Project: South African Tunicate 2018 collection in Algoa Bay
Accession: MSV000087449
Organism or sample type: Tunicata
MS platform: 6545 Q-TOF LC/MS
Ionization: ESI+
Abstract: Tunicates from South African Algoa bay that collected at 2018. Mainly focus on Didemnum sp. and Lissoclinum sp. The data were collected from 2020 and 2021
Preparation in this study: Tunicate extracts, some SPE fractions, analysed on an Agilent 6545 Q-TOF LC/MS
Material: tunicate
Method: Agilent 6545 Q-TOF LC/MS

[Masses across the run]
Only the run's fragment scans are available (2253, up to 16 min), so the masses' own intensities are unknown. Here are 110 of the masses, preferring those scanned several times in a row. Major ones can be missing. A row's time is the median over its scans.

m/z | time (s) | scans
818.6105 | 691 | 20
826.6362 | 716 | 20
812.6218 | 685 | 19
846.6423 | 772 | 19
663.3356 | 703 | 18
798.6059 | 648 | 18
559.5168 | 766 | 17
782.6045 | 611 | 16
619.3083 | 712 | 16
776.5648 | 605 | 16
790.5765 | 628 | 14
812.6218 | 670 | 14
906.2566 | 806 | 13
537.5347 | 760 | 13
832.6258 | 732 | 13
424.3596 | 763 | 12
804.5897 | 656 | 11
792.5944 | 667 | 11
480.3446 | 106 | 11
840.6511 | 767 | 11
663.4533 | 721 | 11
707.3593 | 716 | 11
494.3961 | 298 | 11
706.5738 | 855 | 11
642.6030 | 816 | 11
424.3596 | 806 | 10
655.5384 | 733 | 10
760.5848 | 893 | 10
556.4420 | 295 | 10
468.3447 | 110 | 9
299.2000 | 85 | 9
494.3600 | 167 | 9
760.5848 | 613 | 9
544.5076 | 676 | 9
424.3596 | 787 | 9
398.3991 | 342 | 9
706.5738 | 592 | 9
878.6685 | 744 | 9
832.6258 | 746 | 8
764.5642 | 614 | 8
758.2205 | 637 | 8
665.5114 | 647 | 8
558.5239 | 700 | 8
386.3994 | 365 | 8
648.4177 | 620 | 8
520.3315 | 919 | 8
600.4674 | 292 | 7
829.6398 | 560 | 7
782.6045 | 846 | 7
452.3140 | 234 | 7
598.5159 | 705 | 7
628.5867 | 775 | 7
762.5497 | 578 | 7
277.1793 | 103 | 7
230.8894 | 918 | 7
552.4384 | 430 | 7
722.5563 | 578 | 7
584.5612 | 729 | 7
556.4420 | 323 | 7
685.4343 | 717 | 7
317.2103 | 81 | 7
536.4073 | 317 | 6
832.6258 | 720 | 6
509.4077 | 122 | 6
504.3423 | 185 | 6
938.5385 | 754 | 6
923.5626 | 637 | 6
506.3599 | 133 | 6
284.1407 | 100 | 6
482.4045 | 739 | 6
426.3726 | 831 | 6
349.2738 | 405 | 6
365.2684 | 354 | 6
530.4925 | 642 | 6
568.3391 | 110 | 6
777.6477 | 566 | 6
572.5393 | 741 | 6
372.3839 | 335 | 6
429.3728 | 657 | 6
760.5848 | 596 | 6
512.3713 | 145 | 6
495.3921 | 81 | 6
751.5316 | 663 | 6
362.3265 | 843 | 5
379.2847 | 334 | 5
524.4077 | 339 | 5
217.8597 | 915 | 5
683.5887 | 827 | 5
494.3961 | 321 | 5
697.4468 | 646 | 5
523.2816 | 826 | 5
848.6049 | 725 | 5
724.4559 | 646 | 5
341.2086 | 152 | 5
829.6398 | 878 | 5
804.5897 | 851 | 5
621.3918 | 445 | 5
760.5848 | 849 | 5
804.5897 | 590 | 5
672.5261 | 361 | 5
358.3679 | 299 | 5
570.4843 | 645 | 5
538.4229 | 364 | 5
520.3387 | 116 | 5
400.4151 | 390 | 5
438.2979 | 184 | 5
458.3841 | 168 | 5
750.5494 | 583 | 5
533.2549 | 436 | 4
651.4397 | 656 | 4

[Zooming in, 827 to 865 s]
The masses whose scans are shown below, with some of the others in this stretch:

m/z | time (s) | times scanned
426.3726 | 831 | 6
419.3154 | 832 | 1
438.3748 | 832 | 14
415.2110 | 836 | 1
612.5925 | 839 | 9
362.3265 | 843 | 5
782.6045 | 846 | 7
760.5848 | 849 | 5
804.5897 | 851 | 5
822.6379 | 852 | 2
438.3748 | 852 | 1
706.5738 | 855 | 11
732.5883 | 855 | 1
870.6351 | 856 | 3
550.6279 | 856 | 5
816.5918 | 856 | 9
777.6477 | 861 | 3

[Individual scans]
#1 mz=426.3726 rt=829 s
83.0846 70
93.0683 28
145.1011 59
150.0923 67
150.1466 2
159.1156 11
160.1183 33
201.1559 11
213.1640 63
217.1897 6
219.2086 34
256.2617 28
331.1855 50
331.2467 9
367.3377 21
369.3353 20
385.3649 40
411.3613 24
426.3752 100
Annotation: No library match. Formula: undetermined. By mass alone: 159.1156 C12H15+, 145.1011 C11H13+, 83.0846 C6H11+.

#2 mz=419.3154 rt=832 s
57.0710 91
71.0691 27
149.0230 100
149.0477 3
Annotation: Ion C26H43O4+, likely [M+H]+ of C26H42O4; structure open.

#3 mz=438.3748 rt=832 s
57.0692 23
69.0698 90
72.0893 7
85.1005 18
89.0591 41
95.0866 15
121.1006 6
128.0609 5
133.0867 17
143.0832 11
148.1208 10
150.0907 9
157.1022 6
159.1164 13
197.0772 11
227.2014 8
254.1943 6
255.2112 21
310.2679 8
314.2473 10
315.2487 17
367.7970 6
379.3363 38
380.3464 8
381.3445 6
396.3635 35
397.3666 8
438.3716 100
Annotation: Ion formula probably C30H48NO+. This scan alone may not settle the call.
Peaks: m/z 438.3716 C30H48NO+ precursor; m/z 396.3635 C28H46N+ loss of C2H2O; m/z 379.3363 C28H43+ loss of C2H5NO; m/z 314.2473 C21H32NO+; m/z 255.2112 C19H27+; m/z 159.1164 C12H15+; m/z 150.0907 C9H12NO+; m/z 121.1006 C9H13+; m/z 85.1005 C6H13+; m/z 69.0698 C5H9+; m/z 57.0692 C4H9+

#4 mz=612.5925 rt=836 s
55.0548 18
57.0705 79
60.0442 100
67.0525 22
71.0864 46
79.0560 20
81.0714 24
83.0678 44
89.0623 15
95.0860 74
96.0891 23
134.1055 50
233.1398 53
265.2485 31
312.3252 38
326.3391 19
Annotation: Ion formula C38H78NO4+; adduct and structure open.
Peaks: m/z 326.3391 C21H44NO+; m/z 312.3252 C20H42NO+; m/z 95.0860 C7H11+; m/z 57.0705 C4H9+; m/z 55.0548 C4H7+

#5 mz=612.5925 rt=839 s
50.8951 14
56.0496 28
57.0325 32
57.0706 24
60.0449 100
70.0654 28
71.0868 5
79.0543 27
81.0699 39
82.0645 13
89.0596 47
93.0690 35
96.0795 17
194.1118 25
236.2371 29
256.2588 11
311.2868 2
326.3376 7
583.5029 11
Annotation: Ion formula C38H78NO4+; adduct and structure open. Class: Sphingolipids.
Peaks: m/z 236.2371 C16H30N+; m/z 96.0795 C6H10N+; m/z 93.0690 C7H9+; m/z 82.0645 C5H8N+; m/z 81.0699 C6H9+; m/z 79.0543 C6H7+; m/z 70.0654 C4H8N+; m/z 60.0449 C2H6NO+; m/z 57.0706 C4H9+; m/z 57.0325 C3H5O+; m/z 56.0496 C3H6N+

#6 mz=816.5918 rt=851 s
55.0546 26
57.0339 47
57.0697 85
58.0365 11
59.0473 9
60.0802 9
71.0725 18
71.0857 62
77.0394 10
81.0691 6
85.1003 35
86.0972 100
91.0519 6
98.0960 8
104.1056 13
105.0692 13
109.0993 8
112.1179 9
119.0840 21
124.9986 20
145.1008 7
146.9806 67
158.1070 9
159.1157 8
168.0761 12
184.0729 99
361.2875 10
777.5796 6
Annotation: Ion formula probably C46H84NNaO7P+.
Peaks: m/z 777.5796 C46H82O7P+ loss of H2NNa; m/z 159.1157 C12H15+; m/z 146.9806 C2H5NaO4P+; m/z 145.1008 C11H13+; m/z 105.0692 C8H9+; m/z 98.0960 C6H12N+; m/z 85.1003 C6H13+; m/z 81.0691 C6H9+; m/z 71.0857 C5H11+; m/z 60.0802 C3H10N+; m/z 57.0697 C4H9+; m/z 57.0339 C3H5O+; m/z 55.0546 C4H7+

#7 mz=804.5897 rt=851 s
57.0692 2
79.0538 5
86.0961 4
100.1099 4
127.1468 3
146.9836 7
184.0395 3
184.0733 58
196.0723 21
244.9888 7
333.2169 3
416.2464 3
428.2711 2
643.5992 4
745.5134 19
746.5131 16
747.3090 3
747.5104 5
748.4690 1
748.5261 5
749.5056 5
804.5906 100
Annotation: Ion formula probably C45H84NNaO7P+. Class: Glycerophospholipids.
Peaks: m/z 804.5906 C45H84NNaO7P+ precursor; m/z 748.5261 C41H76NNaO7P+ loss of C4H8; m/z 745.5134 C42H75NaO7P+ loss of C3H9N; m/z 184.0395 C11H6NO2+; m/z 146.9836 C4H4O4P+; m/z 127.1468 C9H19+; m/z 86.0961 C5H12N+; m/z 79.0538 C6H7+

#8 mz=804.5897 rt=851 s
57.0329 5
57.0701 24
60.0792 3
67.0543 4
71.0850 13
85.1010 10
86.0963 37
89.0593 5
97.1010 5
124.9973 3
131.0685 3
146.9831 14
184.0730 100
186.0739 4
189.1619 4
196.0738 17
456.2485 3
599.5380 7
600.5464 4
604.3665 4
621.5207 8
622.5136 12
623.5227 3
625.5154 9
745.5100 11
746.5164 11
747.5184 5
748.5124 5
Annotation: Ion formula probably C45H84NNaO7P+.
Peaks: m/z 746.5164 C42H76NaO7P+•; m/z 745.5100 C42H75NaO7P+ loss of C3H9N; m/z 146.9831 C4H4O4P+; m/z 97.1010 C7H13+; m/z 86.0963 C5H12N+; m/z 85.1010 C6H13+; m/z 71.0850 C5H11+; m/z 57.0701 C4H9+; m/z 57.0329 C3H5O+

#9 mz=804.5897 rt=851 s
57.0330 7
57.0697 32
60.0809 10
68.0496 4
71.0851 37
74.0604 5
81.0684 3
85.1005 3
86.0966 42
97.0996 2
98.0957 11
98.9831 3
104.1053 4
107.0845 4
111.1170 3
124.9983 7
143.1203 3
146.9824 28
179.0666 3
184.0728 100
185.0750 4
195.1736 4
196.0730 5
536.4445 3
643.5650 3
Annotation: Ion formula probably C45H84NNaO7P+.
Peaks: m/z 107.0845 C8H11+; m/z 98.0957 C6H12N+; m/z 86.0966 C5H12N+; m/z 74.0604 C3H8NO+; m/z 71.0851 C5H11+; m/z 68.0496 C4H6N+; m/z 60.0809 C3H10N+; m/z 57.0697 C4H9+; m/z 57.0330 C3H5O+

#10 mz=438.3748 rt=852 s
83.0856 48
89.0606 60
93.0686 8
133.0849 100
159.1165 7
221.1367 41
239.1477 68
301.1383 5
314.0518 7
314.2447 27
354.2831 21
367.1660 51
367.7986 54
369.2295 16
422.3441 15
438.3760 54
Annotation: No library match. Formula: undetermined. By mass alone: 159.1165 C12H15+, 83.0856 C6H11+.

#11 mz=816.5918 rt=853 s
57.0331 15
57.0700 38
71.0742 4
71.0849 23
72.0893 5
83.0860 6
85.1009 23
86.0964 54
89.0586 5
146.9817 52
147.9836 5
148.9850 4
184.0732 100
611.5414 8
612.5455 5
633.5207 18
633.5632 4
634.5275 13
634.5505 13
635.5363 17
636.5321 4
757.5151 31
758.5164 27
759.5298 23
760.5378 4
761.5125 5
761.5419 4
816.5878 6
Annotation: Ion formula probably C46H84NNaO7P+. This scan alone may not settle the call.
Peaks: m/z 816.5878 C46H84NNaO7P+ precursor; m/z 759.5298 C43H77NaO7P+ loss of C3H7N; m/z 758.5164 C43H76NaO7P+•; m/z 757.5151 C43H75NaO7P+ loss of C3H9N; m/z 146.9817 C2H5NaO4P+; m/z 86.0964 C5H12N+; m/z 85.1009 C6H13+; m/z 83.0860 C6H11+; m/z 71.0849 C5H11+; m/z 57.0700 C4H9+; m/z 57.0331 C3H5O+

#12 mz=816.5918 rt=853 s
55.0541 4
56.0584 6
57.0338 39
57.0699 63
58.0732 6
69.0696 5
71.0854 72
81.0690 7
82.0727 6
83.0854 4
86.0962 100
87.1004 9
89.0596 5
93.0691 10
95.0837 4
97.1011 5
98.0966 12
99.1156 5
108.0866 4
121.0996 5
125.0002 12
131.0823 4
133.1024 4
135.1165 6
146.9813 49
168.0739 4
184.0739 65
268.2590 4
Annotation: Ion formula probably C46H84NNaO7P+.
Peaks: m/z 146.9813 C2H5NaO4P+; m/z 135.1165 C10H15+; m/z 99.1156 C7H15+; m/z 98.0966 C6H12N+; m/z 97.1011 C7H13+; m/z 93.0691 C7H9+; m/z 86.0962 C5H12N+; m/z 83.0854 C6H11+; m/z 81.0690 C6H9+; m/z 71.0854 C5H11+; m/z 69.0696 C5H9+; m/z 57.0699 C4H9+; m/z 57.0338 C3H5O+

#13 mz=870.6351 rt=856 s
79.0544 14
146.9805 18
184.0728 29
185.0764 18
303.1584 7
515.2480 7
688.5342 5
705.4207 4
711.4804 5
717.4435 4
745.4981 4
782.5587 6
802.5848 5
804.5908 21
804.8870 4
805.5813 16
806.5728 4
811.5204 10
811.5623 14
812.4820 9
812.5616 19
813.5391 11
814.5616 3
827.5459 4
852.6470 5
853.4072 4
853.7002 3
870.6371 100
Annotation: Ion formula probably C52H89NO7P+. This scan alone may not settle the call.

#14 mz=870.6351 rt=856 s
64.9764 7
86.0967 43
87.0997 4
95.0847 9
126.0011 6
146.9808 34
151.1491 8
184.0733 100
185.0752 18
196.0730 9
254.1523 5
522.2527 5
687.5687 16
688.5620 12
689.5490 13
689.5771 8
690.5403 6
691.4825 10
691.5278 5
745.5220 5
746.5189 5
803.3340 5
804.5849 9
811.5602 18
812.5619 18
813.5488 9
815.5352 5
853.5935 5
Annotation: Ion formula probably C50H90NNaO7P+. Another ion of the same compound would help confirm this.
Peaks: m/z 812.5619 C47H82NaO7P+•; m/z 811.5602 C47H81NaO7P+ loss of C3H9N; m/z 146.9808 C2H5NaO4P+; m/z 95.0847 C7H11+; m/z 86.0967 C5H12N+

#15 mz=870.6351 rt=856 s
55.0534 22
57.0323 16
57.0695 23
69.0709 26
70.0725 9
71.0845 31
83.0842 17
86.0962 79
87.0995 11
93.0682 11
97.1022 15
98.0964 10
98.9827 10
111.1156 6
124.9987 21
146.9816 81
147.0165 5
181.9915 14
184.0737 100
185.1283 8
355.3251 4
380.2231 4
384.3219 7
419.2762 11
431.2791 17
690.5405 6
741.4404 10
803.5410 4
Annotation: Likely the lipid PC O-44:9 (C52H89NO7P, [M]+). This scan alone may not settle the call.
Peaks: m/z 380.2231 C24H30NO3+; m/z 184.0737 C5H15NO4P+; m/z 124.9987 C2H6O4P+; m/z 111.1156 C8H15+; m/z 98.0964 C6H12N+; m/z 86.0962 C5H12N+; m/z 71.0845 C5H11+; m/z 57.0695 C4H9+; m/z 57.0323 C3H5O+; m/z 55.0534 C4H7+

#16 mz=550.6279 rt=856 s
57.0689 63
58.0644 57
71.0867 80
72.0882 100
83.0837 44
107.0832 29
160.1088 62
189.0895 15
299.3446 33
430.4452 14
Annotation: Ion formula probably C38H80N+. Some main peaks are unassigned, so the spectrum may be mixed.

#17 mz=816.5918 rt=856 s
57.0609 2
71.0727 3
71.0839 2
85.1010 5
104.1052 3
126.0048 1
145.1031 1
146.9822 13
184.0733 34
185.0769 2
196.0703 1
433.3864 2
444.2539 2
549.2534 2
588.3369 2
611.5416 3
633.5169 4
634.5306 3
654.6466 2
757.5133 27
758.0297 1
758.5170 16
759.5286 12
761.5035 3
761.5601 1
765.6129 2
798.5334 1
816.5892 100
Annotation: Ion formula probably C46H84NNaO7P+. Class: Glycerophospholipids.
Peaks: m/z 816.5892 C46H84NNaO7P+ precursor; m/z 759.5286 C43H77NaO7P+ loss of C3H7N; m/z 758.5170 C43H76NaO7P+•; m/z 757.5133 C43H75NaO7P+ loss of C3H9N; m/z 146.9822 C2H5NaO4P+; m/z 85.1010 C6H13+

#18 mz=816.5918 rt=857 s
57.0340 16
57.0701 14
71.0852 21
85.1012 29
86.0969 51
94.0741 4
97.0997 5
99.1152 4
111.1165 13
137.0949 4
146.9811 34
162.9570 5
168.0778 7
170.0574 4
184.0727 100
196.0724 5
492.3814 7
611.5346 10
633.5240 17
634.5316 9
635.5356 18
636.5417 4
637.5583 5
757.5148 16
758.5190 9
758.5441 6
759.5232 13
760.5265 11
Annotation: Ion formula probably C46H84NNaO7P+. Class: Glycerophospholipids. Another ion of the same compound would help confirm this.
Peaks: m/z 760.5265 C42H76NNaO7P+ loss of C4H8; m/z 759.5232 C43H77NaO7P+ loss of C3H7N; m/z 757.5148 C43H75NaO7P+ loss of C3H9N; m/z 633.5240 C43H69O3+; m/z 146.9811 C2H5NaO4P+; m/z 111.1165 C8H15+; m/z 86.0969 C5H12N+; m/z 85.1012 C6H13+; m/z 71.0852 C5H11+; m/z 57.0701 C4H9+; m/z 57.0340 C3H5O+

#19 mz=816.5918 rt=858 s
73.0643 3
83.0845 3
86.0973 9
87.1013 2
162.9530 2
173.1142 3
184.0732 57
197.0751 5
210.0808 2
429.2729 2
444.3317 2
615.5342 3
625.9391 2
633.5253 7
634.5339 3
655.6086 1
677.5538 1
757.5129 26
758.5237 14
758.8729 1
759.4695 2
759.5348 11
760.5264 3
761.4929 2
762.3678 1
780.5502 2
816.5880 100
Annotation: Ion formula probably C46H84NNaO7P+. Class: Glycerophospholipids.
Peaks: m/z 816.5880 C46H84NNaO7P+ precursor; m/z 760.5264 C42H76NNaO7P+ loss of C4H8; m/z 758.5237 C43H76NaO7P+•; m/z 757.5129 C43H75NaO7P+ loss of C3H9N; m/z 633.5253 C43H69O3+; m/z 615.5342 C40H71O4+; m/z 83.0845 C6H11+; m/z 73.0643 C4H9O+

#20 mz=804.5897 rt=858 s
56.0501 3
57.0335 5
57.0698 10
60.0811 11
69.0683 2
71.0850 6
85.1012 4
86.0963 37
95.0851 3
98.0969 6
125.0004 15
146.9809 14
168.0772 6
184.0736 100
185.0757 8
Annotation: Ion formula probably C45H84NNaO7P+. Another ion of the same compound would help confirm this.
Peaks: m/z 146.9809 C2H5NaO4P+; m/z 98.0969 C6H12N+; m/z 86.0963 C5H12N+; m/z 85.1012 C6H13+; m/z 71.0850 C5H11+; m/z 60.0811 C3H10N+; m/z 57.0698 C4H9+; m/z 57.0335 C3H5O+

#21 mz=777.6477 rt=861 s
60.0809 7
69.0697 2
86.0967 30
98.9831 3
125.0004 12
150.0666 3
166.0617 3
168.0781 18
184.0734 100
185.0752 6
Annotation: A weak lead: PC O-35:1, C43H86NO7P, [M+NH4]+.
Peaks: m/z 184.0734 C5H15NO4P+; m/z 168.0781 C5H15NO3P+; m/z 86.0967 C5H12N+; m/z 60.0809 C3H10N+

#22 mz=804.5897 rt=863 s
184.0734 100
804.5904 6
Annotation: Ion formula probably C45H84NNaO7P+. This scan alone may not settle the call.

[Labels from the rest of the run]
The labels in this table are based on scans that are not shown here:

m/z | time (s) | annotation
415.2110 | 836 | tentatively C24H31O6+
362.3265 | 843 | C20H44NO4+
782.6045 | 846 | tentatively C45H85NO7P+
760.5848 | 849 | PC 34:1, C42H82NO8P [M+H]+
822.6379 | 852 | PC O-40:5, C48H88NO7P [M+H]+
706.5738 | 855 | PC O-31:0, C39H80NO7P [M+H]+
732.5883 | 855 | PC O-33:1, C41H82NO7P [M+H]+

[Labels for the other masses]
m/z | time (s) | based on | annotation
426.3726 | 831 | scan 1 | unassigned
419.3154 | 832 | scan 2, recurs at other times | probably C26H42O4 [M+H]+ (perhaps background, or a peak's tail)
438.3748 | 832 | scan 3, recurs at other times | tentatively C30H48NO+ (perhaps background, or a peak's tail)
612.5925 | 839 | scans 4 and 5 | C38H78NO4+
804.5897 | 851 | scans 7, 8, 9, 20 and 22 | tentatively C45H84NNaO7P+
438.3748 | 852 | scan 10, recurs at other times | unassigned (perhaps background, or a peak's tail)
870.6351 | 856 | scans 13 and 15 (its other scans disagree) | likely PC O-44:9, C52H89NO7P [M]+
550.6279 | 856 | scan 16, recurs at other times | tentatively C38H80N+ (the spectrum may be mixed) (perhaps background, or a peak's tail)
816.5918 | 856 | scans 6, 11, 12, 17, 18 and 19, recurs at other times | tentatively C46H84NNaO7P+ (perhaps background, or a peak's tail)
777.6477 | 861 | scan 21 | tentatively PC O-35:1, C43H86NO7P [M+NH4]+